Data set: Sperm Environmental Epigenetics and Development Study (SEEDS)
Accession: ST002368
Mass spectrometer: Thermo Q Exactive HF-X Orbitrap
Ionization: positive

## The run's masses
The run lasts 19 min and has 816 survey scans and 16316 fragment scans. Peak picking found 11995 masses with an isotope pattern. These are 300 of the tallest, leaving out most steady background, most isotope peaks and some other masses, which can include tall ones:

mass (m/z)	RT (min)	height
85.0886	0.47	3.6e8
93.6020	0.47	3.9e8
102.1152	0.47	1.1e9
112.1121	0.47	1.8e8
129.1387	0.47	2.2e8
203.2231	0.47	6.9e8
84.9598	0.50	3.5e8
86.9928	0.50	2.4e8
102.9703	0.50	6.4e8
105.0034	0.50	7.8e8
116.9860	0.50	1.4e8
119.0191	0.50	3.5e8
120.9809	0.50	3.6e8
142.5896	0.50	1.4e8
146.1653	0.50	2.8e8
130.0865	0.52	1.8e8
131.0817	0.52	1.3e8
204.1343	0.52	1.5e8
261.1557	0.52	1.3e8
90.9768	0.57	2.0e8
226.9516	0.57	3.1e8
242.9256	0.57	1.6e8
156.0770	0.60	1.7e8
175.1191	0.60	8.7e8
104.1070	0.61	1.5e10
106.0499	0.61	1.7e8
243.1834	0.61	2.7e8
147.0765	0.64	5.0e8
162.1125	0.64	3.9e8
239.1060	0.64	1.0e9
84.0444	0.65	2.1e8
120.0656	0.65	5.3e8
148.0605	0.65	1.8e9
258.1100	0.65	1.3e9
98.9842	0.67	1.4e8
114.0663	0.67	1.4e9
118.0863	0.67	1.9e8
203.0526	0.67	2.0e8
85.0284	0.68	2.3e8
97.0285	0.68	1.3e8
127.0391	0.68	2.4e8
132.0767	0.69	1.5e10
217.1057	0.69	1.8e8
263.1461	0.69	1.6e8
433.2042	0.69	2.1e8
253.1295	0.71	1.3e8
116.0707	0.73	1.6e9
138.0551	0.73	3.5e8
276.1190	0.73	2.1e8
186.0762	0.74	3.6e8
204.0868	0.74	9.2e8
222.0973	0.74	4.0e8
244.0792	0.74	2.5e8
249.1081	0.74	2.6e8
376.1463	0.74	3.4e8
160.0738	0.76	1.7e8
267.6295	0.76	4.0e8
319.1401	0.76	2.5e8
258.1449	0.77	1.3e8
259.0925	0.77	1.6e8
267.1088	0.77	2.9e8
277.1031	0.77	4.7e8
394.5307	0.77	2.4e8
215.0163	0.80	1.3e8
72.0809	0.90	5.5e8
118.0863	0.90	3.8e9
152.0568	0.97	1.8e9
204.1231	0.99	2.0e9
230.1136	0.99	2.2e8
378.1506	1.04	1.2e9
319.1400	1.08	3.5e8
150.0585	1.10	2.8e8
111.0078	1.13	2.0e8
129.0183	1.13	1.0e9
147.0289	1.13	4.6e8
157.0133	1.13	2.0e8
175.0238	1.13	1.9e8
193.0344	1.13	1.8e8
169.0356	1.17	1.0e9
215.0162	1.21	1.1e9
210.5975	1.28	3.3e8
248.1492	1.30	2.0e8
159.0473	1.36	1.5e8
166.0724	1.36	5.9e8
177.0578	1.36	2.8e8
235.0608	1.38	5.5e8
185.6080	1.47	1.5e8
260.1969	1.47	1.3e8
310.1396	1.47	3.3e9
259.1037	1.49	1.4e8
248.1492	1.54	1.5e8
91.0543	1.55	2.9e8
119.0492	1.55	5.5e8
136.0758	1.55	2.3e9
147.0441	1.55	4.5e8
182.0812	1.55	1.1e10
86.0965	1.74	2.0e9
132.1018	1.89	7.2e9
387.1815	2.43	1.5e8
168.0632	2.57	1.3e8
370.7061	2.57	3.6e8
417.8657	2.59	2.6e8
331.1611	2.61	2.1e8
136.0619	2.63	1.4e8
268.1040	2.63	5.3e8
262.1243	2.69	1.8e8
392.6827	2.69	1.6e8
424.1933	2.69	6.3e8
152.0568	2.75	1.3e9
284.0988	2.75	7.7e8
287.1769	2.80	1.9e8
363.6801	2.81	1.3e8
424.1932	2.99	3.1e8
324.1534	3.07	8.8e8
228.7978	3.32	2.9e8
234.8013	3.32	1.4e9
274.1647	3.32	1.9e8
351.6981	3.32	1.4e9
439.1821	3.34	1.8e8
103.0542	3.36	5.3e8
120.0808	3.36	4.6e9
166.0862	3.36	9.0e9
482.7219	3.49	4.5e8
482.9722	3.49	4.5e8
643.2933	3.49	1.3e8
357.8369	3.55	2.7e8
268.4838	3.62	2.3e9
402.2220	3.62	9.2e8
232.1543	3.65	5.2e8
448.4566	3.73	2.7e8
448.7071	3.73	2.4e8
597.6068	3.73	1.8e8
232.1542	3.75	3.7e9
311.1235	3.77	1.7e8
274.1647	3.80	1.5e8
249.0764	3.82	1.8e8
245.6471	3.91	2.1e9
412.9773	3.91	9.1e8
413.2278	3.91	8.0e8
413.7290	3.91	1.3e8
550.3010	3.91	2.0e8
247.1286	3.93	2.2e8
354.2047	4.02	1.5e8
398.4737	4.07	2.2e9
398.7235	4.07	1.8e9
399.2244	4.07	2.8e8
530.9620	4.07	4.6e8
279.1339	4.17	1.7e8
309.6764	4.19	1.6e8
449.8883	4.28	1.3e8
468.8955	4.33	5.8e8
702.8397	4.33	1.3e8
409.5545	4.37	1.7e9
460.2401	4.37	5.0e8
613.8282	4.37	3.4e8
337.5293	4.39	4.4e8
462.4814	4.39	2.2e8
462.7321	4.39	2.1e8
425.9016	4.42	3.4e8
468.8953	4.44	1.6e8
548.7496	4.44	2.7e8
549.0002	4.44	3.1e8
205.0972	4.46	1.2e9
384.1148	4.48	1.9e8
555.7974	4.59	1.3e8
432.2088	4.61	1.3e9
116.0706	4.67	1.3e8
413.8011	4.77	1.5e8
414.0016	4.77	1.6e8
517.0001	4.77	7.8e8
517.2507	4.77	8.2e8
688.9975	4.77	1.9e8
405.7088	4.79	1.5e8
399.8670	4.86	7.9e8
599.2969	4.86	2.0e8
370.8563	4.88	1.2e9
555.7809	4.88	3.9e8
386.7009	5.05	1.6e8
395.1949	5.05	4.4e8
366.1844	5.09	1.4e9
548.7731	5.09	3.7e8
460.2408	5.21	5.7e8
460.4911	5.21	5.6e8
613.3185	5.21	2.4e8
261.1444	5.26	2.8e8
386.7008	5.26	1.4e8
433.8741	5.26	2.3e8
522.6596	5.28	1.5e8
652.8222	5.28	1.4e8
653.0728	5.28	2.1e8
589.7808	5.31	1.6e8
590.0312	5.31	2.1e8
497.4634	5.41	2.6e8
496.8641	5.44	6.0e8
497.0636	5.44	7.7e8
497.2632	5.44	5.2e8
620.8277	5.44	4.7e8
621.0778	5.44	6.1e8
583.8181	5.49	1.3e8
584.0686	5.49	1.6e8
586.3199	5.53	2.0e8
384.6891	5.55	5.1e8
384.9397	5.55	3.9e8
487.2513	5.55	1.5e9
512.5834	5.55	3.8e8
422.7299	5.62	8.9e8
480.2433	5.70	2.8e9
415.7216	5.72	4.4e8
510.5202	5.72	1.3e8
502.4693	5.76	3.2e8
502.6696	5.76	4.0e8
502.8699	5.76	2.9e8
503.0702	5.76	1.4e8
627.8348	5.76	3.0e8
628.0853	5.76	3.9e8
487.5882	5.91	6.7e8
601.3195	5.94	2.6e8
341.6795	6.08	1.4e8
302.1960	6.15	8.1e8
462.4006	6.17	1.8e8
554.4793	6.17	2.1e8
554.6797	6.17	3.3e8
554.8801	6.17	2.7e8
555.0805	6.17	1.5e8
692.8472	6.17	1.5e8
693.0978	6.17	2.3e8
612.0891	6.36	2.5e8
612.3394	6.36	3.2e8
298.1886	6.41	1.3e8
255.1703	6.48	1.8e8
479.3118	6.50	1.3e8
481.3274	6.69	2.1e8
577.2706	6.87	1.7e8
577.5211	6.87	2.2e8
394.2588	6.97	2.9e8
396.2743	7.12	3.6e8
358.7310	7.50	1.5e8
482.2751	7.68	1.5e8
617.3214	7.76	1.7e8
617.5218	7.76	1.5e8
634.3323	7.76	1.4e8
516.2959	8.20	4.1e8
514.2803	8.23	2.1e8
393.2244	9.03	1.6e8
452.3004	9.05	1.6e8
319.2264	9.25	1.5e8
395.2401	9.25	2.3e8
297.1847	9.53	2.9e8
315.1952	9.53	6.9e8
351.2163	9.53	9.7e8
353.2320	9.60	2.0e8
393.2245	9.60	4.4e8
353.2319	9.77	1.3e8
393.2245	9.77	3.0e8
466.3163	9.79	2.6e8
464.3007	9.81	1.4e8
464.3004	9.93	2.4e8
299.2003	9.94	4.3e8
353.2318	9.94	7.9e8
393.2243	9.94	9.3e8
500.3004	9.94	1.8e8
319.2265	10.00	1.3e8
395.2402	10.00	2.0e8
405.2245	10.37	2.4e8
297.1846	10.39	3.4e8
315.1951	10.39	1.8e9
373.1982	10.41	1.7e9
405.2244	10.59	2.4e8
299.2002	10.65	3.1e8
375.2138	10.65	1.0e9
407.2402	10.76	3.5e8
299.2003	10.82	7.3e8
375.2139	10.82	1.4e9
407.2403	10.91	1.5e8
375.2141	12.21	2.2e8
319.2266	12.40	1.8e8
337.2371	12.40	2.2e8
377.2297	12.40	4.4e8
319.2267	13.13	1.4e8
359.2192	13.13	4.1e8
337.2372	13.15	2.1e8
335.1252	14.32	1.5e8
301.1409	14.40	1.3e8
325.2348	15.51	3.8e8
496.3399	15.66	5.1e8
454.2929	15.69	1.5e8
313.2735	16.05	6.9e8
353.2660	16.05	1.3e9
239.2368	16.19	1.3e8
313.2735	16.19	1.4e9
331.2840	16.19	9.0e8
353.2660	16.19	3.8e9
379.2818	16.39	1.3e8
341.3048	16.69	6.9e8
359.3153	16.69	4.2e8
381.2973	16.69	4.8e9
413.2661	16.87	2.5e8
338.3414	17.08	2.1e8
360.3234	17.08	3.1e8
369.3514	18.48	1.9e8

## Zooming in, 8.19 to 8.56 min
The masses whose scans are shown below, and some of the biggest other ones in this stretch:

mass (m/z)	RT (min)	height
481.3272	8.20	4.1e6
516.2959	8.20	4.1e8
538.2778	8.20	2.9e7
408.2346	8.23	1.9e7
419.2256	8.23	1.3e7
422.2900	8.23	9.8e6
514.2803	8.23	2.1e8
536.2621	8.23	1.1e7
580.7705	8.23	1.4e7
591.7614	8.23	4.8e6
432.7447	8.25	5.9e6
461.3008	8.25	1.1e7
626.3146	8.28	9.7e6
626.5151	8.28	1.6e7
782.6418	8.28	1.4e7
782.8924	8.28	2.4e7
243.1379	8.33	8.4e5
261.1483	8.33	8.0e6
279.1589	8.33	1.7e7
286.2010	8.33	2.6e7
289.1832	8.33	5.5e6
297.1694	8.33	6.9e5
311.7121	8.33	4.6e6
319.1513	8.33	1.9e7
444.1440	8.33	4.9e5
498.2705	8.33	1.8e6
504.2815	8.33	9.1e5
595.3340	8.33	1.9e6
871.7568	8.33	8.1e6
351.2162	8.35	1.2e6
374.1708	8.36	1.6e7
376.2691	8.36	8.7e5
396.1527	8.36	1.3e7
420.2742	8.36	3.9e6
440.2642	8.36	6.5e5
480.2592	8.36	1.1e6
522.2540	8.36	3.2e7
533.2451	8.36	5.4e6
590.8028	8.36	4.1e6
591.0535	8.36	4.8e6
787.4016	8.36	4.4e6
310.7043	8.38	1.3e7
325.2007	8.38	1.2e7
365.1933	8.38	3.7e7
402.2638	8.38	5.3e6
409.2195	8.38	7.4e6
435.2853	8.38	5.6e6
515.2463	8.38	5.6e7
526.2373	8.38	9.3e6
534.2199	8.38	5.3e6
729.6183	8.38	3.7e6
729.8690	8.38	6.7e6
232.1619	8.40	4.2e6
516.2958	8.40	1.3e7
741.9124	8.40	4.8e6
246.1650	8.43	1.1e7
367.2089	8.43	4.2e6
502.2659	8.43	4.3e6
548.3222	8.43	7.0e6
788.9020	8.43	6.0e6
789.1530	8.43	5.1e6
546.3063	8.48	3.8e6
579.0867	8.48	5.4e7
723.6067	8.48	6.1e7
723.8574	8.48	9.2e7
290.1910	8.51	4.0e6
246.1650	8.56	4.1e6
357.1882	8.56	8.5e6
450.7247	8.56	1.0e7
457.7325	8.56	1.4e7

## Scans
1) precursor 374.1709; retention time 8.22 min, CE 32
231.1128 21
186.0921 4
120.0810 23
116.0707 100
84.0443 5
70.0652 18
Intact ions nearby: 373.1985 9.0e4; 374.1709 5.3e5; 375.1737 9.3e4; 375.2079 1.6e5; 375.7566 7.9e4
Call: [M+H]+ of C19H23N3O5; a weak lead is O=C1CCC(C(=O)NC(Cc2ccccc2)C(=O)N2CCCC2C(=O)O)N1 or something close to it.
Annotated peaks: 231.1128 C13H15N2O2+; 120.0810 C8H10N+; 116.0707 C5H10NO2+; 84.0443 C4H6NO+; 70.0652 C4H8N+

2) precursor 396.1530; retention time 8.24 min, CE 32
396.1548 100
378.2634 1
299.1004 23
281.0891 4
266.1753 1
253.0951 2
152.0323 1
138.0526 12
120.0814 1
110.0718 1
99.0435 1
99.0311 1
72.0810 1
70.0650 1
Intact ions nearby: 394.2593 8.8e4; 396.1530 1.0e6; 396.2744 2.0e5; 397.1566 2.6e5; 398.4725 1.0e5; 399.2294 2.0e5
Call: Elutes with scan 1, and together they fit one molecule, C19H23N3O5, as [M+H]+ there and [M+Na]+ here. The ion is then C19H23N3NaO5+.
Annotated peaks: 396.1548 C19H23N3NaO5+ (precursor); 299.1004 C14H16N2NaO4+; 281.0891 C14H14N2NaO3+; 253.0951 C13H14N2NaO2+; 152.0323 C5H7NNaO3+; 138.0526 C5H9NNaO2+; 120.0814 C8H10N+; 99.0435 C5H7O2+; 70.0650 C4H8N+
Structure candidates for C19H23N3O5 [M+Na]+, most likely first: 0.48 O=C1CCC(C(=O)NC(Cc2ccccc2)C(=O)N2CCCC2C(=O)O)N1; 0.05 CC(C)CC(C(=O)N1CCCC1C(=O)O)n1c(O)nc2ccccc2c1=O; 0.47 other

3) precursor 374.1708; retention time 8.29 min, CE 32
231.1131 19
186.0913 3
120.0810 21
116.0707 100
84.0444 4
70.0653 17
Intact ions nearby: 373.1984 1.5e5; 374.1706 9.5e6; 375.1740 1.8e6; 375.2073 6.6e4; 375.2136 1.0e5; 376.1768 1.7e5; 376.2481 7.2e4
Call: [M+H]+ of C19H23N3O5; a weak lead is O=C1CCC(C(=O)NC(Cc2ccccc2)C(=O)N2CCCC2C(=O)O)N1 or something close to it.
Annotated peaks: 231.1131 C13H15N2O2+; 120.0810 C8H10N+; 116.0707 C5H10NO2+; 70.0653 C4H8N+

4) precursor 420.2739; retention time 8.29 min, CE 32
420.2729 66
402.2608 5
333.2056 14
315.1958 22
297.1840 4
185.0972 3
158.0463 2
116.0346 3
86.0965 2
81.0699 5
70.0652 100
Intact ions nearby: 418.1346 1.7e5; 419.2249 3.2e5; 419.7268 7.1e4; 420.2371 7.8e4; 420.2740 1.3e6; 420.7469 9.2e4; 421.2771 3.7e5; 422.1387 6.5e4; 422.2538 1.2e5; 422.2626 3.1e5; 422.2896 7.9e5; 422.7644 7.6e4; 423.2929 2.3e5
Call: Best ion formula, uncertain: C24H38NO5+.
Annotated peaks: 420.2729 C24H38NO5+ (precursor); 333.2056 C20H29O4+; 315.1958 C20H27O3+; 81.0699 C6H9+; 70.0652 C4H8N+

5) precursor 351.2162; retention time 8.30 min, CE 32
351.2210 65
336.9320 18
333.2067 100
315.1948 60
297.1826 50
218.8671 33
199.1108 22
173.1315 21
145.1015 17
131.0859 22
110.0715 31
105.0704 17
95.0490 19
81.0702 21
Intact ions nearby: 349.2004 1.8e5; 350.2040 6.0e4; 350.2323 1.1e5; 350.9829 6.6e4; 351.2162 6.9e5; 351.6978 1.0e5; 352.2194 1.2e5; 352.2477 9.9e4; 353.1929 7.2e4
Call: Mass differences fit H2O to 333.2067, 2 H2O to 315.1948. Small ions: 145.1015 C11H13+, 131.0859 C10H11+, 110.0715 C5H8N3+, 105.0704 C8H9+, 95.0490 C6H7O+, 81.0702 C6H9+.

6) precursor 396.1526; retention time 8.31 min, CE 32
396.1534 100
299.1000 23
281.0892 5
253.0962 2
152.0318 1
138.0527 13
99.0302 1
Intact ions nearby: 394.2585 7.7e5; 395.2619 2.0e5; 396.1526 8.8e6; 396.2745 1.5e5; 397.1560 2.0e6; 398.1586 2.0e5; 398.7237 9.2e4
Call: Elutes with scan 1, and the two masses fit one molecule, C19H23N3O5, as [M+H]+ there and [M+Na]+ here. The ion is then C19H23N3NaO5+.
Annotated peaks: 396.1534 C19H23N3NaO5+ (precursor); 299.1000 C14H16N2NaO4+; 281.0892 C14H14N2NaO3+; 138.0527 C5H9NNaO2+
Structure candidates for C19H23N3O5 [M+Na]+, most likely first: 0.48 O=C1CCC(C(=O)NC(Cc2ccccc2)C(=O)N2CCCC2C(=O)O)N1; 0.05 CC(C)CC(C(=O)N1CCCC1C(=O)O)n1c(O)nc2ccccc2c1=O; 0.47 other

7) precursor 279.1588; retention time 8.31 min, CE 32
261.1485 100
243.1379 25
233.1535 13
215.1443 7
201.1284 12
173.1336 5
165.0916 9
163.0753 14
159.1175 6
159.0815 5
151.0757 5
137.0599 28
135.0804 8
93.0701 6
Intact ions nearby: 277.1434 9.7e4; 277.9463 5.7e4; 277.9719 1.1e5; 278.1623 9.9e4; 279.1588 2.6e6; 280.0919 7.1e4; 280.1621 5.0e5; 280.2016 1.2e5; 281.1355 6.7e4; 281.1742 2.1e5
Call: Ion C16H23O4+, likely [M+H]+ of C16H22O4; structure open.
Annotated peaks: 261.1485 C16H21O3+; 243.1379 C16H19O2+; 233.1535 C15H21O2+; 201.1284 C14H17O+; 173.1336 C13H17+; 165.0916 C10H13O2+; 163.0753 C10H11O2+; 159.1175 C12H15+; 159.0815 C11H11O+; 151.0757 C9H11O2+; 137.0599 C8H9O2+; 135.0804 C9H11O+; 93.0701 C7H9+

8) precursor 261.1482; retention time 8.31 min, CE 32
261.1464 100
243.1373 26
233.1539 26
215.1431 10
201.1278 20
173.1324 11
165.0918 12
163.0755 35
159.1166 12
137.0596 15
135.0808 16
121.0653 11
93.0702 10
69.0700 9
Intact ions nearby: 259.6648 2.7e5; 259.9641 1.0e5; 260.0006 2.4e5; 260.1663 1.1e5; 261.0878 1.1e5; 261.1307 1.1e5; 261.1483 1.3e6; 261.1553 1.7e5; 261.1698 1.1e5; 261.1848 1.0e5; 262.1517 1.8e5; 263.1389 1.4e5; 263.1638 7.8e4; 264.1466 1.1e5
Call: Comes out with scan 7, and together they fit one molecule, C16H22O4, as [M+H]+ there and [M+H-H2O]+ here. From this scan alone: Mass differences fit H2O to 243.1373, CO to 233.1539, CH2O2 to 215.1431, C2H4O2 to 201.1278. Small ions: 173.1324 C13H17+, 159.1166 C12H15+, 135.0808 C9H11O+, 121.0653 C8H9O+, 93.0702 C7H9+, 69.0700 C5H9+.

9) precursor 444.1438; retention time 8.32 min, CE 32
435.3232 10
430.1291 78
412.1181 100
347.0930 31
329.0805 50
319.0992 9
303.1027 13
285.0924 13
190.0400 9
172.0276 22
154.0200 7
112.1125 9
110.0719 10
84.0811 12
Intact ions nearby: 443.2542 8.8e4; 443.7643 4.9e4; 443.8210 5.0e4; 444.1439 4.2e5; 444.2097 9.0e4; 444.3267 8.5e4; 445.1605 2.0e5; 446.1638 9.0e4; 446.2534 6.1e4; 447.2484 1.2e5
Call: Ranked ion formulas (unconfirmed): C18H26N3O8S+ 0.58. Top candidate: [M+H]+ of C18H25N3O8S. Assuming C18H26N3O8S+: fragments: 430.1291 C17H24N3O8S+, 412.1181 C17H22N3O7S+, 329.0805 C13H17N2O6S+, 319.0992 C17H19O4S+, 172.0276 C3H10NO5S+, 112.1125 C7H14N+, 110.0719 C5H8N3+, 84.0811 C5H10N+. Mass differences fit CH4O to 412.1181.

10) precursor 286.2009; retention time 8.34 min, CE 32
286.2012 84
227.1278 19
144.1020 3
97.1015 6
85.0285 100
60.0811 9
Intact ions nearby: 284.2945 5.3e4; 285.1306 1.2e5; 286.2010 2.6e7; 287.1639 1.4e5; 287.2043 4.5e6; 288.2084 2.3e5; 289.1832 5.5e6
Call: Ion formula C15H28NO4+; adduct and structure open.
Annotated peaks: 286.2012 C15H28NO4+ (precursor); 227.1278 C12H19O4+; 97.1015 C7H13+; 85.0285 C4H5O2+; 60.0811 C3H10N+

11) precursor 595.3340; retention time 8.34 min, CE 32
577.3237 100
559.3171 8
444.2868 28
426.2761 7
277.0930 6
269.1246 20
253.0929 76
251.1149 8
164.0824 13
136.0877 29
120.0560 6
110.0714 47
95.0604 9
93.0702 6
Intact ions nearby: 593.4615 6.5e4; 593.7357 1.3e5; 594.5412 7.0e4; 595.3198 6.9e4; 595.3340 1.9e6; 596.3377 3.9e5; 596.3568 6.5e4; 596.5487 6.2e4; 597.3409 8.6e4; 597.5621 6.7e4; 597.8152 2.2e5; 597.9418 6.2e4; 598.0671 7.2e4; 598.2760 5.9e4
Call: Ranked ion formulas (unconfirmed): C29H47N4O9+ 0.80. Top candidate: [M+H]+ of C29H46N4O9. Assuming C29H47N4O9+: fragment formulas: 577.3237 C29H45N4O8+, 444.2868 C25H38N3O4+, 426.2761 C25H36N3O3+, 269.1246 C11H17N4O4+, 251.1149 C11H15N4O3+, 164.0824 C8H10N3O+, 136.0877 C7H10N3+, 120.0560 C6H6N3+, 110.0714 C5H8N3+, 95.0604 C5H7N2+, 93.0702 C7H9+. Mass differences fit H2O to 577.3237.

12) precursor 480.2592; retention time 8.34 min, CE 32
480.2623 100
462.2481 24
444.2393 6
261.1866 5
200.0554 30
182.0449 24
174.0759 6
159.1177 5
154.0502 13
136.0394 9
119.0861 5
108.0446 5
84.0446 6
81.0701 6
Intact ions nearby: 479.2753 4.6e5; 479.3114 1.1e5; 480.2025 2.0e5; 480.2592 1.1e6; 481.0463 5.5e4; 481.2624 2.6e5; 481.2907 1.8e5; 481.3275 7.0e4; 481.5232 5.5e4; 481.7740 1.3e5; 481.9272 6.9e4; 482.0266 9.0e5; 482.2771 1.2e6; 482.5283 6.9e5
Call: Ion C25H38NO8+, likely [M+H]+ of C25H37NO8; structure open.
Annotated peaks: 480.2623 C25H38NO8+ (precursor); 462.2481 C25H36NO7+; 444.2393 C25H34NO6+; 200.0554 C8H10NO5+; 182.0449 C8H8NO4+; 174.0759 C7H12NO4+; 159.1177 C12H15+; 154.0502 C7H8NO3+; 136.0394 C7H6NO2+; 119.0861 C9H11+; 108.0446 C6H6NO+; 84.0446 C4H6NO+; 81.0701 C6H9+

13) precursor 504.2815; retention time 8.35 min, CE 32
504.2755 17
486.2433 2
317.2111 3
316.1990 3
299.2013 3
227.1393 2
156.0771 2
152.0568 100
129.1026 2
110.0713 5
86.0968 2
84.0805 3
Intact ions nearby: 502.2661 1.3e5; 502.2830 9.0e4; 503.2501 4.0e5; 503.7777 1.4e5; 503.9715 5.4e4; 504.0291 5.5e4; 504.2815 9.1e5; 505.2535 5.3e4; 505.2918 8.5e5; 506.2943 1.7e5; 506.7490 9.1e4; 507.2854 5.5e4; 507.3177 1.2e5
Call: Ion formula C25H38N5O6+; adduct and structure open.
Annotated peaks: 152.0568 C5H6N5O+; 110.0713 C5H8N3+

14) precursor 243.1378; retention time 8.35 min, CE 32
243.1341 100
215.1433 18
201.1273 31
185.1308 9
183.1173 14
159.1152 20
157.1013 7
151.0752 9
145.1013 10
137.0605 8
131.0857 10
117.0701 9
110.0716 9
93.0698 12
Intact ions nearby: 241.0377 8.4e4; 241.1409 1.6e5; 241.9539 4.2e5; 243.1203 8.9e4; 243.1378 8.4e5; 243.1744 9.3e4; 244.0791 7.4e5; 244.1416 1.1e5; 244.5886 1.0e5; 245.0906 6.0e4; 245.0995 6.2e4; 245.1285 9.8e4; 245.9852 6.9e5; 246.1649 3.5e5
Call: Appears at about the same time as scan 7, and the two masses fit one molecule, C16H22O4, as [M+H]+ there and [M+H-2H2O]+ here. From this scan alone: Mass differences fit CO to 215.1433, C2H2O to 201.1273, C2H4O2 to 183.1173. Small ions: 157.1013 C12H13+, 145.1013 C11H13+, 131.0857 C10H11+, 117.0701 C9H9+, 110.0716 C5H8N3+, 93.0698 C7H9+.

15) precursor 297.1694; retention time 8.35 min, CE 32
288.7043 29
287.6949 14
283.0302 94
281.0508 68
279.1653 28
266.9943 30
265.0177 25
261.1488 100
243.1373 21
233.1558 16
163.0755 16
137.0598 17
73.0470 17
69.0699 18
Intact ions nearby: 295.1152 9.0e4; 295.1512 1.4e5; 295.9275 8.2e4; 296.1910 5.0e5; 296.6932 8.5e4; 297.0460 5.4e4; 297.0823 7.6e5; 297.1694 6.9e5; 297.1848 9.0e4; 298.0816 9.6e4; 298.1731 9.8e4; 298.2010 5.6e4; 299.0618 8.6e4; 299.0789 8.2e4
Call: Mass differences fit 2 H2O to 261.1488. Small ions: 69.0699 C5H9+. The spectrum may be mixed.

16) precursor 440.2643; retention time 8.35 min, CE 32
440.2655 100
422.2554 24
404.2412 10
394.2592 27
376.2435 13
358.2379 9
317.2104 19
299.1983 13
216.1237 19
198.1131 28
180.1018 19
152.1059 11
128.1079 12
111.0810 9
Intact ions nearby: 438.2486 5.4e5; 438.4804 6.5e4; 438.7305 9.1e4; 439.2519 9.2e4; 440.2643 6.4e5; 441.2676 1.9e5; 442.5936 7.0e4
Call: C23H38NO7+ fits the precursor's mass; [M+H]+ of C23H37NO7. Structure not assigned.
Annotated peaks: 440.2655 C23H38NO7+ (precursor); 422.2554 C23H36NO6+; 394.2592 C22H36NO5+; 358.2379 C22H32NO3+; 317.2104 C20H29O3+; 216.1237 C10H18NO4+; 198.1131 C10H16NO3+; 180.1018 C10H14NO2+; 128.1079 C7H14NO+; 111.0810 C7H11O+

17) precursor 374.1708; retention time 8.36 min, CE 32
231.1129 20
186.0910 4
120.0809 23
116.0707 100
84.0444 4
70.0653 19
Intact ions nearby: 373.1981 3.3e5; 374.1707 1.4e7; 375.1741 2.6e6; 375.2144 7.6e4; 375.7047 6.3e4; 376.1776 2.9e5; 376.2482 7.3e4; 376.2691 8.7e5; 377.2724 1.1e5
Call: [M+H]+ of C19H23N3O5; a weak lead is O=C1CCC(C(=O)NC(Cc2ccccc2)C(=O)N2CCCC2C(=O)O)N1 or something close to it.
Annotated peaks: 231.1129 C13H15N2O2+; 120.0809 C8H10N+; 116.0707 C5H10NO2+; 70.0653 C4H8N+

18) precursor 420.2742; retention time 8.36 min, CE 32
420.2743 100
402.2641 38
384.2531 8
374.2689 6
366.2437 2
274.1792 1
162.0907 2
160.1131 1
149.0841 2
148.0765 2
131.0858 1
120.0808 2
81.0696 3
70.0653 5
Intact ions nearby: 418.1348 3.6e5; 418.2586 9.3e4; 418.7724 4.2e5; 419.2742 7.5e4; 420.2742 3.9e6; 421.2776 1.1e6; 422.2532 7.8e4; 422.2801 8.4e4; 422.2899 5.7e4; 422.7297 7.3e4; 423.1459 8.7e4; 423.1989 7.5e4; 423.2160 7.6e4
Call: Ion formula C24H38NO5+; adduct and structure open.
Annotated peaks: 420.2743 C24H38NO5+ (precursor); 402.2641 C24H36NO4+; 384.2531 C24H34NO3+; 374.2689 C23H36NO3+; 366.2437 C24H32NO2+; 162.0907 C10H12NO+; 148.0765 C9H10NO+; 120.0808 C8H10N+; 81.0696 C6H9+; 70.0653 C4H8N+

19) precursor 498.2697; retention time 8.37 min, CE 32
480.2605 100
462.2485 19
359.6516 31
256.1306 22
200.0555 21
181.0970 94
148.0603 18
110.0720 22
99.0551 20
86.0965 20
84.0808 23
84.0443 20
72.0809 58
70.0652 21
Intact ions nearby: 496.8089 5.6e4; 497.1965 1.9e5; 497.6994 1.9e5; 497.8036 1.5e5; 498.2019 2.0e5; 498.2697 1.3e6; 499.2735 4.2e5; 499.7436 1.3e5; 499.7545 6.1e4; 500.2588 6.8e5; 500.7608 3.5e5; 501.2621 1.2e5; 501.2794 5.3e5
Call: Best ion formula, uncertain: C25H40NO9+.
Annotated peaks: 480.2605 C25H38NO8+; 462.2485 C25H36NO7+; 256.1306 C13H20O5+•; 200.0555 C8H10NO5+; 148.0603 C5H10NO4+; 86.0965 C5H12N+; 84.0808 C5H10N+; 84.0443 C4H6NO+; 72.0809 C4H10N+; 70.0652 C4H8N+

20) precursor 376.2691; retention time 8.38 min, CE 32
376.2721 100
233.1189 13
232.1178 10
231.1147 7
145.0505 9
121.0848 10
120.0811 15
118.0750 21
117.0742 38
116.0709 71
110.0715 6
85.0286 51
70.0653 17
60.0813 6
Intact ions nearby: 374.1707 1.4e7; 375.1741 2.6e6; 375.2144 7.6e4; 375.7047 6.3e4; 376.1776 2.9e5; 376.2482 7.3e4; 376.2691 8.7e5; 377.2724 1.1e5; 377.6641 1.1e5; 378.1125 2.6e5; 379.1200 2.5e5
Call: CAR 12:0;O2, C19H37NO6, [M+H]+; acylcarnitine by its class-specific fragments. The places of the oxygens and of any double bond are not determined.
Annotated peaks: 376.2721 C19H38NO6+ (precursor); 232.1178 C10H18NO5+; 145.0505 C6H9O4+; 120.0811 C8H10N+; 116.0709 C5H10NO2+; 85.0286 C4H5O2+; 70.0653 C4H8N+; 60.0813 C3H10N+

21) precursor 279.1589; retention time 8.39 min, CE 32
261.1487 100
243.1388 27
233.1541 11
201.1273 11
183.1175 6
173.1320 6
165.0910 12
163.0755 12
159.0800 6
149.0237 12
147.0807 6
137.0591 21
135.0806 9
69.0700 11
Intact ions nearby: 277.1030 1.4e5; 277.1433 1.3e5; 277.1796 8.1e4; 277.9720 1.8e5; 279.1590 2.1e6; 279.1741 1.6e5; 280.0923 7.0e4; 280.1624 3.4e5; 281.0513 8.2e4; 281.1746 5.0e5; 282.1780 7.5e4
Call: Ion formula C16H23O4+; adduct and structure open.
Annotated peaks: 261.1487 C16H21O3+; 243.1388 C16H19O2+; 233.1541 C15H21O2+; 201.1273 C14H17O+; 183.1175 C14H15+; 173.1320 C13H17+; 165.0910 C10H13O2+; 163.0755 C10H11O2+; 159.0800 C11H11O+; 149.0237 C8H5O3+; 147.0807 C10H11O+; 137.0591 C8H9O2+; 135.0806 C9H11O+; 69.0700 C5H9+

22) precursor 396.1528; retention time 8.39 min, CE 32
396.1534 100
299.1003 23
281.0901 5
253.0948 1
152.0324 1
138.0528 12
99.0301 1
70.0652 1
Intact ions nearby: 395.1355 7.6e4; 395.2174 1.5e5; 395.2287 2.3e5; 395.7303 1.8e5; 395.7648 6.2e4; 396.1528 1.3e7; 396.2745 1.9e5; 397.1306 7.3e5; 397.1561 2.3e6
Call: Comes out with scan 1, and the two masses fit one molecule, C19H23N3O5, as [M+H]+ there and [M+Na]+ here. The ion is then C19H23N3NaO5+.
Annotated peaks: 396.1534 C19H23N3NaO5+ (precursor); 299.1003 C14H16N2NaO4+; 281.0901 C14H14N2NaO3+; 253.0948 C13H14N2NaO2+; 138.0528 C5H9NNaO2+
Structure candidates for C19H23N3O5 [M+Na]+, most likely first: 0.48 O=C1CCC(C(=O)NC(Cc2ccccc2)C(=O)N2CCCC2C(=O)O)N1; 0.05 CC(C)CC(C(=O)N1CCCC1C(=O)O)n1c(O)nc2ccccc2c1=O; 0.47 other

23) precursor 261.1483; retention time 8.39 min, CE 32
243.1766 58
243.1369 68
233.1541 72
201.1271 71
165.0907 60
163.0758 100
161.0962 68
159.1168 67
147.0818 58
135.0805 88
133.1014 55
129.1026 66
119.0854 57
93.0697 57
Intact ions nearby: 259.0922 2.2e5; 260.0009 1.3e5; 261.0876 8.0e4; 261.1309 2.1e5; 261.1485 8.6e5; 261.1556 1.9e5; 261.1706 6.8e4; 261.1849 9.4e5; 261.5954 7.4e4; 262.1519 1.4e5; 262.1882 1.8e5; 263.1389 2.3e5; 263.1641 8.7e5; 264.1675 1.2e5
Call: Comes out with scan 7, and together they fit one molecule, C16H22O4, as [M+H]+ there and [M+H-H2O]+ here. Going by this scan only: Mass differences fit H2O to 243.1369, CO to 233.1541, C2H4O2 to 201.1271. Small ions: 159.1168 C12H15+, 135.0805 C9H11O+, 133.1014 C10H13+, 129.1026 C6H13N2O+, 119.0854 C9H11+, 93.0697 C7H9+. The spectrum may be mixed.

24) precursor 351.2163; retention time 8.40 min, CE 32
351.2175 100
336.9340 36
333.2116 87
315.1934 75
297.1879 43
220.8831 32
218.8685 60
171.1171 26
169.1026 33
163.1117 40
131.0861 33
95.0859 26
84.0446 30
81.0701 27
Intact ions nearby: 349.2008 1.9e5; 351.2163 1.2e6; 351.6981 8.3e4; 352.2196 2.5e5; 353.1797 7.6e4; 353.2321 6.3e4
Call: Small ions: 171.1171 C13H15+, 163.1117 C11H15O+, 131.0861 C10H11+, 95.0859 C7H11+, 84.0446 C4H6NO+, 81.0701 C6H9+.

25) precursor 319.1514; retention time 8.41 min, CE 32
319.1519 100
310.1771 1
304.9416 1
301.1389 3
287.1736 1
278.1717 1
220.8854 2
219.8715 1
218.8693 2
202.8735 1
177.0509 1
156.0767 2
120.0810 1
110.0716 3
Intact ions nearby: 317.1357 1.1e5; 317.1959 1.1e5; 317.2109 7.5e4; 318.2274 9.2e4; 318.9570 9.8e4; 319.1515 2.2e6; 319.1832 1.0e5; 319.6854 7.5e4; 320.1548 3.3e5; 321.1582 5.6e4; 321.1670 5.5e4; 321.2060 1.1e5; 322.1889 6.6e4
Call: Small ions: 156.0767 C6H10N3O2+, 120.0810 C8H10N+, 110.0716 C5H8N3+.

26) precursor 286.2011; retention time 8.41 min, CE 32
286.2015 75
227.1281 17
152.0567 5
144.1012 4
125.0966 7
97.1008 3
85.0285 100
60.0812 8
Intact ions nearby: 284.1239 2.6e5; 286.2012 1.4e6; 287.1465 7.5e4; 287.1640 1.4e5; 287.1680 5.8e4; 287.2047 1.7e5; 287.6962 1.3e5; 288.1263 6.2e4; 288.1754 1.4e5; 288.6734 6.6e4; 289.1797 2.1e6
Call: Ion formula C15H28NO4+; adduct and structure open.
Annotated peaks: 286.2015 C15H28NO4+ (precursor); 227.1281 C12H19O4+; 125.0966 C8H13O+; 85.0285 C4H5O2+; 60.0812 C3H10N+

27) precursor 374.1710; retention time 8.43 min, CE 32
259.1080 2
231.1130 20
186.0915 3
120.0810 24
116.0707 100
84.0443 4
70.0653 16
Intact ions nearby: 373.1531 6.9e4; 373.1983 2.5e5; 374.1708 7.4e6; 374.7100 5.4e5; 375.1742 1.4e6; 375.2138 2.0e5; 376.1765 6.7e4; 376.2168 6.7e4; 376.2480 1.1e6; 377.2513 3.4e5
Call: [M+H]+ of C19H23N3O5; a weak lead is O=C1CCC(C(=O)NC(Cc2ccccc2)C(=O)N2CCCC2C(=O)O)N1 or something close to it.
Annotated peaks: 231.1130 C13H15N2O2+; 120.0810 C8H10N+; 116.0707 C5H10NO2+; 70.0653 C4H8N+

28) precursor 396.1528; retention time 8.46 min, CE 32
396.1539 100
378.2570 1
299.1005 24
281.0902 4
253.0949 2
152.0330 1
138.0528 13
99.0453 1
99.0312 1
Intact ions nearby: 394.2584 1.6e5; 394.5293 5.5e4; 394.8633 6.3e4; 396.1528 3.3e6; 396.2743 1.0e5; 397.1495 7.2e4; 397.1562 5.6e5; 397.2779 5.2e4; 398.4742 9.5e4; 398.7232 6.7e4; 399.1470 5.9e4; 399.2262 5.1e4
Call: This mass peaks at the same time as that of scan 1, and the two masses fit one molecule, C19H23N3O5, as [M+H]+ there and [M+Na]+ here. That would make the ion C19H23N3NaO5+.
Annotated peaks: 396.1539 C19H23N3NaO5+ (precursor); 299.1005 C14H16N2NaO4+; 281.0902 C14H14N2NaO3+; 253.0949 C13H14N2NaO2+; 138.0528 C5H9NNaO2+
Structure candidates for C19H23N3O5 [M+Na]+, most likely first: 0.48 O=C1CCC(C(=O)NC(Cc2ccccc2)C(=O)N2CCCC2C(=O)O)N1; 0.05 CC(C)CC(C(=O)N1CCCC1C(=O)O)n1c(O)nc2ccccc2c1=O; 0.47 other

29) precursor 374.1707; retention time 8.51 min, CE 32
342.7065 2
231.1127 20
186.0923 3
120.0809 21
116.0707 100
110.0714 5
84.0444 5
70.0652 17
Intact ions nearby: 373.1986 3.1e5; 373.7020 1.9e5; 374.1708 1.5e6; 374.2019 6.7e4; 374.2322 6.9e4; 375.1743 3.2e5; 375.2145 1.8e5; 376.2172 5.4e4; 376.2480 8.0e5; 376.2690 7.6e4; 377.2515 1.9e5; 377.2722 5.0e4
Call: [M+H]+ of C19H23N3O5; a weak lead is O=C1CCC(C(=O)NC(Cc2ccccc2)C(=O)N2CCCC2C(=O)O)N1 or something close to it.
Annotated peaks: 231.1127 C13H15N2O2+; 120.0809 C8H10N+; 116.0707 C5H10NO2+; 110.0714 C5H8N3+; 84.0444 C4H6NO+; 70.0652 C4H8N+

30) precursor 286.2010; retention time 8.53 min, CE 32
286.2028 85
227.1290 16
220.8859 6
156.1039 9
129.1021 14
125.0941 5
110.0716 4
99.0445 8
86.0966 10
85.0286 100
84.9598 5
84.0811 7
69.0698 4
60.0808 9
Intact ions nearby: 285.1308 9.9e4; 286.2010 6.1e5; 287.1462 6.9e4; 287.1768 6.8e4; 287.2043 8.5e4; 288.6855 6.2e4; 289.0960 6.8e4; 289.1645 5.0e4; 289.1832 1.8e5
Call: Lipid: CAR 8:1 (C15H27NO4, [M+H]+).
Annotated peaks: 286.2028 C15H28NO4+ (precursor); 99.0445 C5H7O2+; 86.0966 C5H12N+; 85.0286 C4H5O2+; 84.0811 C5H10N+; 69.0698 C5H9+; 60.0808 C3H10N+

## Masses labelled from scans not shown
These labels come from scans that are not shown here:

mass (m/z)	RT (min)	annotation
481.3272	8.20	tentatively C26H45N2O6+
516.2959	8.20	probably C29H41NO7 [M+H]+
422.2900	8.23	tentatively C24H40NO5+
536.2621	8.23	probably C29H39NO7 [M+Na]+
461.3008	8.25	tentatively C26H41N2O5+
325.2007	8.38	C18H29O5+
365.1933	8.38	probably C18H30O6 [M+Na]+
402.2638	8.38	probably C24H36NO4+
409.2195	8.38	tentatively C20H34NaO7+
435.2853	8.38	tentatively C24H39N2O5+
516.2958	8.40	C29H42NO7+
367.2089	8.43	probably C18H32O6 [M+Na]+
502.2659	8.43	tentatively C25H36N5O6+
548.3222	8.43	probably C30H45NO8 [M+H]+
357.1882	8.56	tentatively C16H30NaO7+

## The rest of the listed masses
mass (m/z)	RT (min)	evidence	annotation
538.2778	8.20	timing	probably [M+Na]+ of the molecule that gives 516.2959 (C29H41NO7)
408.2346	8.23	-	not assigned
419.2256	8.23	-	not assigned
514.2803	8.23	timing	probably [M+H]+ of the molecule that gives 536.2621 (C29H39NO7)
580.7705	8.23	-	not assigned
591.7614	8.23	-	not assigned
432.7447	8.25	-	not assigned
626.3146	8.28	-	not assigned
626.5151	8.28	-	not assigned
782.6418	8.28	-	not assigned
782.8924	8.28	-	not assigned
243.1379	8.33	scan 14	not assigned
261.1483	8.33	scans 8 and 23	not assigned
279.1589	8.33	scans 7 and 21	probably C16H22O4 [M+H]+
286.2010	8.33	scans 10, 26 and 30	CAR 8:1, C15H27NO4 [M+H]+
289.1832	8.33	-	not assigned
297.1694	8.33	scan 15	not assigned
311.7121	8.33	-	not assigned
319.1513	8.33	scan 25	not assigned
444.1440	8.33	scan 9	not assigned
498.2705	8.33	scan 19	tentatively C25H40NO9+
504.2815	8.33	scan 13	C25H38N5O6+
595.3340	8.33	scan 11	not assigned
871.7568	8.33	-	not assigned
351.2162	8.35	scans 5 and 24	not assigned
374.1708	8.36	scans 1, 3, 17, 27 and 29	tentatively O=C1CCC(C(=O)NC(Cc2ccccc2)C(=O)N2CCCC2C(=O)O)N1 or an isomer, C19H23N3O5 [M+H]+
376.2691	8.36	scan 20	CAR 12:0;O2, C19H37NO6 [M+H]+
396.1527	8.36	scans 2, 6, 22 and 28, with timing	probably [M+Na]+ of the molecule that gives 374.1708 (C19H23N3O5)
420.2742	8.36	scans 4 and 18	tentatively C24H38NO5+
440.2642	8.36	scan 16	probably C23H37NO7 [M+H]+
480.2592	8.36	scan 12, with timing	C25H38NO8+, probably an in-source fragment of the molecule that gives 498.2705 (tentatively C25H40NO9+)
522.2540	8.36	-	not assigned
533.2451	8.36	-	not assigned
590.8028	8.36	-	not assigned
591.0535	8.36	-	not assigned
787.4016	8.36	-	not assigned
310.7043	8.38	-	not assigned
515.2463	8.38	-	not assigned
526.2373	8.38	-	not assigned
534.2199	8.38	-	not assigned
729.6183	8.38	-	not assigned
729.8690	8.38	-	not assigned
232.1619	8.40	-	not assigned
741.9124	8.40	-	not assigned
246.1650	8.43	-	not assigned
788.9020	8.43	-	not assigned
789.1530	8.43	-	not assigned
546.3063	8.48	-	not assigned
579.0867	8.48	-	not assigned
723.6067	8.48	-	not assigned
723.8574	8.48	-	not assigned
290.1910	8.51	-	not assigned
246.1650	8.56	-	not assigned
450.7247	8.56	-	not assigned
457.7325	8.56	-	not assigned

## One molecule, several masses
- At 8.20 min, 2 masses probably come from one molecule, C29H41NO7: 516.2959 [M+H]+ and 538.2778 [M+Na]+.
- At 8.23 min, 2 masses probably come from one molecule, C29H39NO7: 536.2621 [M+Na]+ and 514.2803 [M+H]+.
- At 8.36 min, 2 masses probably come from one molecule, tentatively O=C1CCC(C(=O)NC(Cc2ccccc2)C(=O)N2CCCC2C(=O)O)N1 or an isomer (C19H23N3O5): 374.1708 [M+H]+ and 396.1527 [M+Na]+.